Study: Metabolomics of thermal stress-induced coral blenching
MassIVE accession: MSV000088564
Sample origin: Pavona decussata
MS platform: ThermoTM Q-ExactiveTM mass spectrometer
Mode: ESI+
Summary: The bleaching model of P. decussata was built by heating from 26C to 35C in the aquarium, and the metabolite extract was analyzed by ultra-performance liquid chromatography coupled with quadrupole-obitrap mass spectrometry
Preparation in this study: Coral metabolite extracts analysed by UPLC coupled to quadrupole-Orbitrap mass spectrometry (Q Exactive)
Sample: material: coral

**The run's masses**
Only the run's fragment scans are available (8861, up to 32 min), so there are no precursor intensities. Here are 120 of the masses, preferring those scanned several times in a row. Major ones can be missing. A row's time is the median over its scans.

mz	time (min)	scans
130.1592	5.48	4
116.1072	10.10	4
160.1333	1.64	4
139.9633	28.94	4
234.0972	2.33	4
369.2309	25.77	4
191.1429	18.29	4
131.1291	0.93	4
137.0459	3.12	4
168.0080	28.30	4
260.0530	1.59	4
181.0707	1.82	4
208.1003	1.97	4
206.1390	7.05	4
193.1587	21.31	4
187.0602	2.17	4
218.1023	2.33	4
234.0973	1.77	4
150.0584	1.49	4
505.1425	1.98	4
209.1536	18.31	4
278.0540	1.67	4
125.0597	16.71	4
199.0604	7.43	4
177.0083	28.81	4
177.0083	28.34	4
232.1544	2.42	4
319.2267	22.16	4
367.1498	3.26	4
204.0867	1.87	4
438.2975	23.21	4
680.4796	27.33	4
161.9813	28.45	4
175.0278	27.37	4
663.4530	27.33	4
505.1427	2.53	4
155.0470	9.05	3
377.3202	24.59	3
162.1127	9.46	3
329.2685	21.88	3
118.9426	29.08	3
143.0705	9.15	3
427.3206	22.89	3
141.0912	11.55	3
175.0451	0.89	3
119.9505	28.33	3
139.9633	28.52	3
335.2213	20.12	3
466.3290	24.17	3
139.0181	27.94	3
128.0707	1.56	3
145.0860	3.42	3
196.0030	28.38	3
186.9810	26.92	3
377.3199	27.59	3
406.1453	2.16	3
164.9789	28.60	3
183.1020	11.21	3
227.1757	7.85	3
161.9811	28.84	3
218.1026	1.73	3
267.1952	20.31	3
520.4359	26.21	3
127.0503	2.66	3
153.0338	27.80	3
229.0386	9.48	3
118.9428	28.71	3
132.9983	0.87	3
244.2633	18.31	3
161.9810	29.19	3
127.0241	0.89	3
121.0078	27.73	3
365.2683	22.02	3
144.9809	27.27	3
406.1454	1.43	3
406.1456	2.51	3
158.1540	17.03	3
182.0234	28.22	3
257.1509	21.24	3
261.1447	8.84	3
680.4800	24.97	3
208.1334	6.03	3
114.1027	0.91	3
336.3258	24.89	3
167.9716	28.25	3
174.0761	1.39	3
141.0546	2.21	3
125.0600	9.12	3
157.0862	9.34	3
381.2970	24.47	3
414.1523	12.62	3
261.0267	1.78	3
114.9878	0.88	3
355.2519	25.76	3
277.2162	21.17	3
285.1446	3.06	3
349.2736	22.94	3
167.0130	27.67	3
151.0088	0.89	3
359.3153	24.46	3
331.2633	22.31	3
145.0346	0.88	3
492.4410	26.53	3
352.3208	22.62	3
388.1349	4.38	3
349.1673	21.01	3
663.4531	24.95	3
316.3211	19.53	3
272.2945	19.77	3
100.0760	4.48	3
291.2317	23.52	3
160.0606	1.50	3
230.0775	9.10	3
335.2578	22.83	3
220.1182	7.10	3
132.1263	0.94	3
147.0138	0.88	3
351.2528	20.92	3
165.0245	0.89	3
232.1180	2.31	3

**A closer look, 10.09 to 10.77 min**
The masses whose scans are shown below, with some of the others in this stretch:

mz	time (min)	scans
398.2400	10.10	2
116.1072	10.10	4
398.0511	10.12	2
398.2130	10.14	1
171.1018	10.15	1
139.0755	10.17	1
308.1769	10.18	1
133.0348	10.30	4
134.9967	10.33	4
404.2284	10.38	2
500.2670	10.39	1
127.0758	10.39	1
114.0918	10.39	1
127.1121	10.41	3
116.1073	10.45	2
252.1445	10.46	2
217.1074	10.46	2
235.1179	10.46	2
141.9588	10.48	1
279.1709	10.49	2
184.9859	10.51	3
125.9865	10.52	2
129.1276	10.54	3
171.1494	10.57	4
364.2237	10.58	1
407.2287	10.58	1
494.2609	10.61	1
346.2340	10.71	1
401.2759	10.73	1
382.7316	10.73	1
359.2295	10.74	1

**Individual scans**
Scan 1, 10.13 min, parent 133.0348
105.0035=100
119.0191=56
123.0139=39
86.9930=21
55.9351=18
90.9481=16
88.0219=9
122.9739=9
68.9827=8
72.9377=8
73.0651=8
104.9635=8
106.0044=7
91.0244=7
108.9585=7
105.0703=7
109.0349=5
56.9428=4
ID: Reads as magnesium adduct ion (MgC3H9O4+).

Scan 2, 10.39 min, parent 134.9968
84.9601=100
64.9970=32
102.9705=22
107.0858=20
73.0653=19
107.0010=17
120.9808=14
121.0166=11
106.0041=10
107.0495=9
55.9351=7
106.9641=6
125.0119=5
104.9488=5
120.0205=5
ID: Reads as metal adduct ion.

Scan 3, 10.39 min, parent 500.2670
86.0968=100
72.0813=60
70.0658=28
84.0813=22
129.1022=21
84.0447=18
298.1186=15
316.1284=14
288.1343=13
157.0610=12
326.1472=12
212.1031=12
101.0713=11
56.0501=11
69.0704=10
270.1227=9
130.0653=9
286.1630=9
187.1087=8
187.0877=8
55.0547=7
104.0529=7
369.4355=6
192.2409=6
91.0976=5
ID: Fragments with one fitting formula: 157.0610 C6H9N2O3+, 130.0653 C9H8N+, 129.1022 C6H13N2O+, 101.0713 C4H9N2O+, 86.0968 C5H12N+, 84.0813 C5H10N+, 84.0447 C4H6NO+, 72.0813 C4H10N+, 70.0658 C4H8N+, 69.0704 C5H9+, 56.0501 C3H6N+, 55.0547 C4H7+.

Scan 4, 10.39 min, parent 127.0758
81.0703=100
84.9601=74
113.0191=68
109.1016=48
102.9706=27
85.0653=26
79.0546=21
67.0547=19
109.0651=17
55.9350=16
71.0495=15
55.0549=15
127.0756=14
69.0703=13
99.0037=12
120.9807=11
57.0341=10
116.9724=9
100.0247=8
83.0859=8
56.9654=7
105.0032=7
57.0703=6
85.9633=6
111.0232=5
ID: Ion C7H11O2+, likely [M+H]+ of C7H10O2; structure open.

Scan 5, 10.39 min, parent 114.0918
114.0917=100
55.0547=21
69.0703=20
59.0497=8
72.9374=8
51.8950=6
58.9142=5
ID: Best ion formula, uncertain: C6H12NO+.
Peak assignments: m/z 55.0547 C4H7+ loss of C2H5NO; m/z 59.0497 C3H7O+ loss of C3H5N; m/z 69.0703 C5H9+ loss of CH3NO; m/z 114.0917 C6H12NO+ precursor

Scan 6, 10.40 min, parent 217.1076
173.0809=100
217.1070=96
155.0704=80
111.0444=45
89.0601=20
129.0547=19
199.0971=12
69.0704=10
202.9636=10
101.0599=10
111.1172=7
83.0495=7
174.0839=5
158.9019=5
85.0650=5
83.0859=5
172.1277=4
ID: Composition C10H17O5+; not identified further.
Peak assignments: m/z 69.0704 C5H9+ loss of C5H8O5; m/z 83.0495 C5H7O+ loss of C5H10O4; m/z 83.0859 C6H11+ loss of C4H6O5; m/z 85.0650 C5H9O+ loss of C5H8O4; m/z 89.0601 C4H9O2+ loss of C6H8O3; m/z 101.0599 C5H9O2+ loss of C5H8O3; m/z 111.0444 C6H7O2+ loss of C4H10O3; m/z 111.1172 C8H15+ loss of C2H2O5; m/z 129.0547 C6H9O3+ loss of C4H8O2; m/z 155.0704 C8H11O3+ loss of C2H6O2; m/z 173.0809 C8H13O4+ loss of C2H4O; m/z 199.0971 C10H15O4+ loss of H2O; m/z 217.1070 C10H17O5+ precursor

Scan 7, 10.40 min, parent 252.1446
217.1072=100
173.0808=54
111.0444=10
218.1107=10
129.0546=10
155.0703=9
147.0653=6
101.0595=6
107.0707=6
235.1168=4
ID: Composition C10H22NO6+; not identified further.
Peak assignments: m/z 101.0595 C5H9O2+ loss of C5H13NO4; m/z 107.0707 C4H11O3+ loss of C6H11NO3; m/z 111.0444 C6H7O2+; m/z 129.0546 C6H9O3+; m/z 147.0653 C6H11O4+ loss of C4H11NO2; m/z 155.0703 C8H11O3+; m/z 173.0808 C8H13O4+; m/z 217.1072 C10H17O5+ loss of H2O + NH3

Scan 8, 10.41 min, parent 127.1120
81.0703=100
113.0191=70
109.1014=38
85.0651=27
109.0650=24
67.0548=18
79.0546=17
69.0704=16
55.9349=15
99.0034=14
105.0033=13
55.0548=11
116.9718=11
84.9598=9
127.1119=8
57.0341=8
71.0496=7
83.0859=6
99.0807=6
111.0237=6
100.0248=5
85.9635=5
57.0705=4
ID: Ion C8H15O+, likely [M+H]+ of C8H14O; structure open.
Peak assignments: m/z 55.0548 C4H7+ loss of C4H8O; m/z 57.0341 C3H5O+ loss of C5H10; m/z 57.0705 C4H9+ loss of C4H6O; m/z 67.0548 C5H7+ loss of C3H8O; m/z 69.0704 C5H9+ loss of C3H6O; m/z 71.0496 C4H7O+ loss of C4H8; m/z 79.0546 C6H7+; m/z 81.0703 C6H9+ loss of C2H6O; m/z 83.0859 C6H11+ loss of C2H4O; m/z 85.0651 C5H9O+ loss of C3H6; m/z 99.0807 C6H11O+ loss of C2H4; m/z 109.1014 C8H13+ loss of H2O; m/z 127.1119 C8H15O+ precursor

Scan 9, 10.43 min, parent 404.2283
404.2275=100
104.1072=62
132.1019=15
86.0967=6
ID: Formula candidates: C19H34NO8+, score 0.86; C20H38NO3S2+, score 0.09. Under C19H34NO8+: peaks explained: 132.1019 C6H14NO2+, 104.1072 C5H14NO+, 86.0967 C5H12N+.

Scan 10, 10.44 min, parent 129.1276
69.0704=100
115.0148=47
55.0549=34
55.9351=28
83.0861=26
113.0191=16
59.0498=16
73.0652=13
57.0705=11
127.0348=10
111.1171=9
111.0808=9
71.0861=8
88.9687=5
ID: Ion C8H17O+, likely [M+H]+ of C8H16O; structure open.
Peak assignments: m/z 55.0549 C4H7+ loss of C4H10O; m/z 57.0705 C4H9+ loss of C4H8O; m/z 59.0498 C3H7O+ loss of C5H10; m/z 69.0704 C5H9+ loss of C3H8O; m/z 71.0861 C5H11+ loss of C3H6O; m/z 73.0652 C4H9O+ loss of C4H8; m/z 83.0861 C6H11+ loss of C2H6O; m/z 111.1171 C8H15+ loss of H2O
Structure candidates for C8H16O [M+H]+, most likely first: 1-Octen-3-ol, C=CC(O)CCCCC (0.44); something else (0.56)

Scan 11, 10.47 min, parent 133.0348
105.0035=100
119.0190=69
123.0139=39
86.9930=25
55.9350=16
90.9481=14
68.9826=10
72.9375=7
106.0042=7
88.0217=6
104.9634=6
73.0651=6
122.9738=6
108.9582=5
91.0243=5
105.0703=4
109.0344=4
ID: Reads as magnesium adduct ion (MgC3H9O4+).

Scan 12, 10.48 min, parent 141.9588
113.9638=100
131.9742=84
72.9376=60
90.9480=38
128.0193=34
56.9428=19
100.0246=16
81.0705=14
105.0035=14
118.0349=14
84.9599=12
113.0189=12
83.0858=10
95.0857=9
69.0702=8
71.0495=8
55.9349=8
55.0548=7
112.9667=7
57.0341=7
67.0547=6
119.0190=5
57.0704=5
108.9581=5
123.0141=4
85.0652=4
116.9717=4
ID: Reads as iron adduct ion (FeC3H4NO2+).

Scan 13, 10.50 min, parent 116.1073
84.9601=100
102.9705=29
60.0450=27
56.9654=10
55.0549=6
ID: Best ion formula, uncertain: C6H14NO+. Some main peaks are unassigned, so the spectrum may be mixed.

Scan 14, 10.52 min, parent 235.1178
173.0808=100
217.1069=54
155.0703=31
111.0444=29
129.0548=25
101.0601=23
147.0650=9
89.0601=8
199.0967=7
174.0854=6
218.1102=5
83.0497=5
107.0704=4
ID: Tentatively 6-[2-(2-hydroxyethoxy)ethoxy]-6-oxohexanoic acid, O=C(O)CCCCC(=O)OCCOCCO (C10H18O6, [M+H]+). Class: Hydroxy acids and derivatives.
Peak assignments: m/z 83.0497 C5H7O+ loss of C5H12O5; m/z 89.0601 C4H9O2+ loss of C6H10O4; m/z 101.0601 C5H9O2+ loss of C5H10O4; m/z 107.0704 C4H11O3+ loss of C6H8O3; m/z 111.0444 C6H7O2+; m/z 129.0548 C6H9O3+ loss of C4H10O3; m/z 147.0650 C6H11O4+ loss of C4H8O2; m/z 155.0703 C8H11O3+; m/z 173.0808 C8H13O4+ loss of C2H6O2; m/z 199.0967 C10H15O4+ loss of 2 H2O; m/z 217.1069 C10H17O5+ loss of H2O
Structure candidates for C10H18O6 [M+H]+, most likely first: 6-[2-(2-hydroxyethoxy)ethoxy]-6-oxohexanoic acid, O=C(O)CCCCC(=O)OCCOCCO (0.53); bis(2-hydroxyethyl) hexanedioate, O=C(CCCCC(=O)OCCO)OCCO (0.18); something else (0.29)

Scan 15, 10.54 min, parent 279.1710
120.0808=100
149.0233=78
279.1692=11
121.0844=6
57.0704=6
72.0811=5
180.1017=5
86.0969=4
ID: Ion C15H23N2O3+, likely [M+H]+ of C15H22N2O3; structure open. Class: Carboxylic acids and derivatives.
Peak assignments: m/z 57.0704 C4H9+; m/z 72.0811 C4H10N+; m/z 86.0969 C5H12N+ loss of C10H11NO3; m/z 120.0808 C8H10N+ loss of C7H13NO3; m/z 149.0233 C8H5O3+ loss of C7H18N2; m/z 180.1017 C10H14NO2+ loss of C5H9NO; m/z 279.1692 C15H23N2O3+ precursor
Structure candidates for C15H22N2O3 [M+H]+, most likely first: H-Leu-Phe-OH, CC(C)CC(N)C(=O)NC(Cc1ccccc1)C(=O)O (0.12); H-Phe-Leu-OH, CC(C)CC(NC(=O)C(N)Cc1ccccc1)C(=O)O (0.06); H-Ile-Phe, CCC(C)C(N)C(=O)NC(Cc1ccccc1)C(=O)O (0.05); Phenylalanylisoleucine, CCC(C)C(NC(=O)C(N)Cc1ccccc1)C(=O)O (0.03); something else (0.74)

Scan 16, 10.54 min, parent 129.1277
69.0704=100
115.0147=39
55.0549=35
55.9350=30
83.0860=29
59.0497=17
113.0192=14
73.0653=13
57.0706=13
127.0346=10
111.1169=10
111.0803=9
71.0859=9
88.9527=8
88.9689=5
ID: Ion C8H17O+, likely [M+H]+ of C8H16O; structure open.
Peak assignments: m/z 55.0549 C4H7+ loss of C4H10O; m/z 57.0706 C4H9+ loss of C4H8O; m/z 59.0497 C3H7O+ loss of C5H10; m/z 69.0704 C5H9+ loss of C3H8O; m/z 71.0859 C5H11+ loss of C3H6O; m/z 73.0653 C4H9O+ loss of C4H8; m/z 83.0860 C6H11+ loss of C2H6O; m/z 111.1169 C8H15+ loss of H2O
Structure candidates for C8H16O [M+H]+, most likely first: 1-Octen-3-ol, C=CC(O)CCCCC (0.44); something else (0.56)

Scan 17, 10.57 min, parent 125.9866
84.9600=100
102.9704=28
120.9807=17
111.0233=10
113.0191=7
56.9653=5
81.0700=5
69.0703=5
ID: Reads as calcium adduct ion (CaC3H4NO2+).

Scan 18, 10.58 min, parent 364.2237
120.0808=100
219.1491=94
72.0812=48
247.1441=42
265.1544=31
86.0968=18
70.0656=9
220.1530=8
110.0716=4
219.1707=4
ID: Tentatively Val-Phe-Val, CC(C)C(N)C(=O)NC(Cc1ccccc1)C(=O)NC(C(=O)O)C(C)C or a related isomer (C19H29N3O4, [M+H]+). Class: Polypeptides.
Peak assignments: m/z 70.0656 C4H8N+; m/z 72.0812 C4H10N+; m/z 86.0968 C5H12N+; m/z 110.0716 C5H8N3+; m/z 120.0808 C8H10N+; m/z 219.1491 C13H19N2O+ loss of C6H11NO3; m/z 219.1707 C10H23N2O3+ loss of C9H7NO; m/z 247.1441 C14H19N2O2+ loss of C5H11NO2; m/z 265.1544 C14H21N2O3+ loss of C5H9NO

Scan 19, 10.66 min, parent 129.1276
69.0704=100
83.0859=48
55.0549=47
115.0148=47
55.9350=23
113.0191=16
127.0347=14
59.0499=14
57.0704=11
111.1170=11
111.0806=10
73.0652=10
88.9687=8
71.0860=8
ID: Ion C8H17O+, likely [M+H]+ of C8H16O; structure open.
Peak assignments: m/z 55.0549 C4H7+ loss of C4H10O; m/z 57.0704 C4H9+ loss of C4H8O; m/z 59.0499 C3H7O+ loss of C5H10; m/z 69.0704 C5H9+ loss of C3H8O; m/z 71.0860 C5H11+ loss of C3H6O; m/z 73.0652 C4H9O+ loss of C4H8; m/z 83.0859 C6H11+ loss of C2H6O; m/z 111.1170 C8H15+ loss of H2O
Structure candidates for C8H16O [M+H]+, most likely first: 1-Octen-3-ol, C=CC(O)CCCCC (0.44); something else (0.56)

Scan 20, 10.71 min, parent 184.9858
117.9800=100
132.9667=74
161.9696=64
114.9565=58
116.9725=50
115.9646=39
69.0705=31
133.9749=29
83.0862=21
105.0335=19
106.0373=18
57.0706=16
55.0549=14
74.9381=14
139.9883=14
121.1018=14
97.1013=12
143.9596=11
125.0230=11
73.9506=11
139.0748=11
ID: Reads as inorganic or metal-containing ion. A better scan would help confirm this.

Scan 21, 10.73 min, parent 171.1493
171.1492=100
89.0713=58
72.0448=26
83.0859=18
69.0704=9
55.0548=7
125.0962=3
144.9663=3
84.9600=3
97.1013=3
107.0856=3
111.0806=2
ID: Tentatively 3-Cyclohexyl-1,1-dimethylurea, CN(C)C(=O)NC1CCCCC1 (C9H18N2O, [M+H]+).
Peak assignments: m/z 55.0548 C4H7+ loss of C5H12N2O; m/z 69.0704 C5H9+ loss of C4H10N2O; m/z 72.0448 C3H6NO+ loss of C6H13N; m/z 83.0859 C6H11+ loss of C3H8N2O; m/z 89.0713 C3H9N2O+ loss of C6H10; m/z 97.1013 C7H13+ loss of C2H6N2O; m/z 107.0856 C8H11+; m/z 111.0806 C7H11O+ loss of C2H8N2; m/z 125.0962 C8H13O+ loss of CH6N2; m/z 171.1492 C9H19N2O+ precursor
Structure candidates for C9H18N2O [M+H]+, most likely first: 3-Cyclohexyl-1,1-dimethylurea, CN(C)C(=O)NC1CCCCC1 (0.61); something else (0.39)

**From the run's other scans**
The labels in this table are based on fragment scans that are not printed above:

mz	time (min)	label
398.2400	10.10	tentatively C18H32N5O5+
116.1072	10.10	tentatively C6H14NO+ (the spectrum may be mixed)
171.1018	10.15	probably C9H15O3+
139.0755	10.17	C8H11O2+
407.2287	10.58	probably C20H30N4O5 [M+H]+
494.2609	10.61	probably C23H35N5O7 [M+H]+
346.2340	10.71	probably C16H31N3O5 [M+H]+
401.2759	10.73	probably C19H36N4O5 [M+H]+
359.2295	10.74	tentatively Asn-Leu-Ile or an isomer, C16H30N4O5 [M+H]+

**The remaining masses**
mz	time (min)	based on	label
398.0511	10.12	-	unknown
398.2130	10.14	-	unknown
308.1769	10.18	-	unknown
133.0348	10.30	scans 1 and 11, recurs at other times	probably a magnesium adduct ion (perhaps background, or a peak's tail)
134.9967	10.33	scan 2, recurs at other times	probably a metal adduct ion (perhaps background, or a peak's tail)
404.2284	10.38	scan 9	unknown
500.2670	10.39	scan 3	unknown
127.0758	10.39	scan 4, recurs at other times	probably C7H10O2 [M+H]+ (perhaps background, or a peak's tail)
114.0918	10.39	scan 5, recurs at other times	tentatively C6H12NO+ (perhaps background, or a peak's tail)
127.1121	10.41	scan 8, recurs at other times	probably C8H14O [M+H]+ (perhaps background, or a peak's tail)
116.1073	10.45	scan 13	tentatively C6H14NO+ (the spectrum may be mixed)
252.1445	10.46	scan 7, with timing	probably [M+NH4]+ of the molecule that gives 235.1179 (C10H18O6), usually a lab contaminant
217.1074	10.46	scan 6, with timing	probably [M+H-H2O]+ of the molecule that gives 235.1179 (C10H18O6), usually a lab contaminant
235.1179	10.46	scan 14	tentatively 6-[2-(2-hydroxyethoxy)ethoxy]-6-oxohexanoic acid, C10H18O6 [M+H]+, usually a lab contaminant
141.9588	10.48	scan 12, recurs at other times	probably an iron adduct ion (perhaps background, or a peak's tail)
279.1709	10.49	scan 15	probably C15H22N2O3 [M+H]+
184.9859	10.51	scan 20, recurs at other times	probably an inorganic or metal-containing ion (perhaps background, or a peak's tail)
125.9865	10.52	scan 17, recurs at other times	probably a calcium adduct ion (perhaps background, or a peak's tail)
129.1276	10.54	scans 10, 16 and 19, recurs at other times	probably C8H16O [M+H]+ (perhaps background, or a peak's tail)
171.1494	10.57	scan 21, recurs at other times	tentatively 3-Cyclohexyl-1,1-dimethylurea, C9H18N2O [M+H]+ (perhaps background, or a peak's tail)
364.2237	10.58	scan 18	tentatively Val-Phe-Val or an isomer, C19H29N3O4 [M+H]+
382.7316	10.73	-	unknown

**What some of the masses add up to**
- At 10.46 min, 3 masses probably come from one molecule, tentatively 6-[2-(2-hydroxyethoxy)ethoxy]-6-oxohexanoic acid (C10H18O6), usually a lab contaminant: 235.1179 [M+H]+, 252.1445 [M+NH4]+ and 217.1074 [M+H-H2O]+.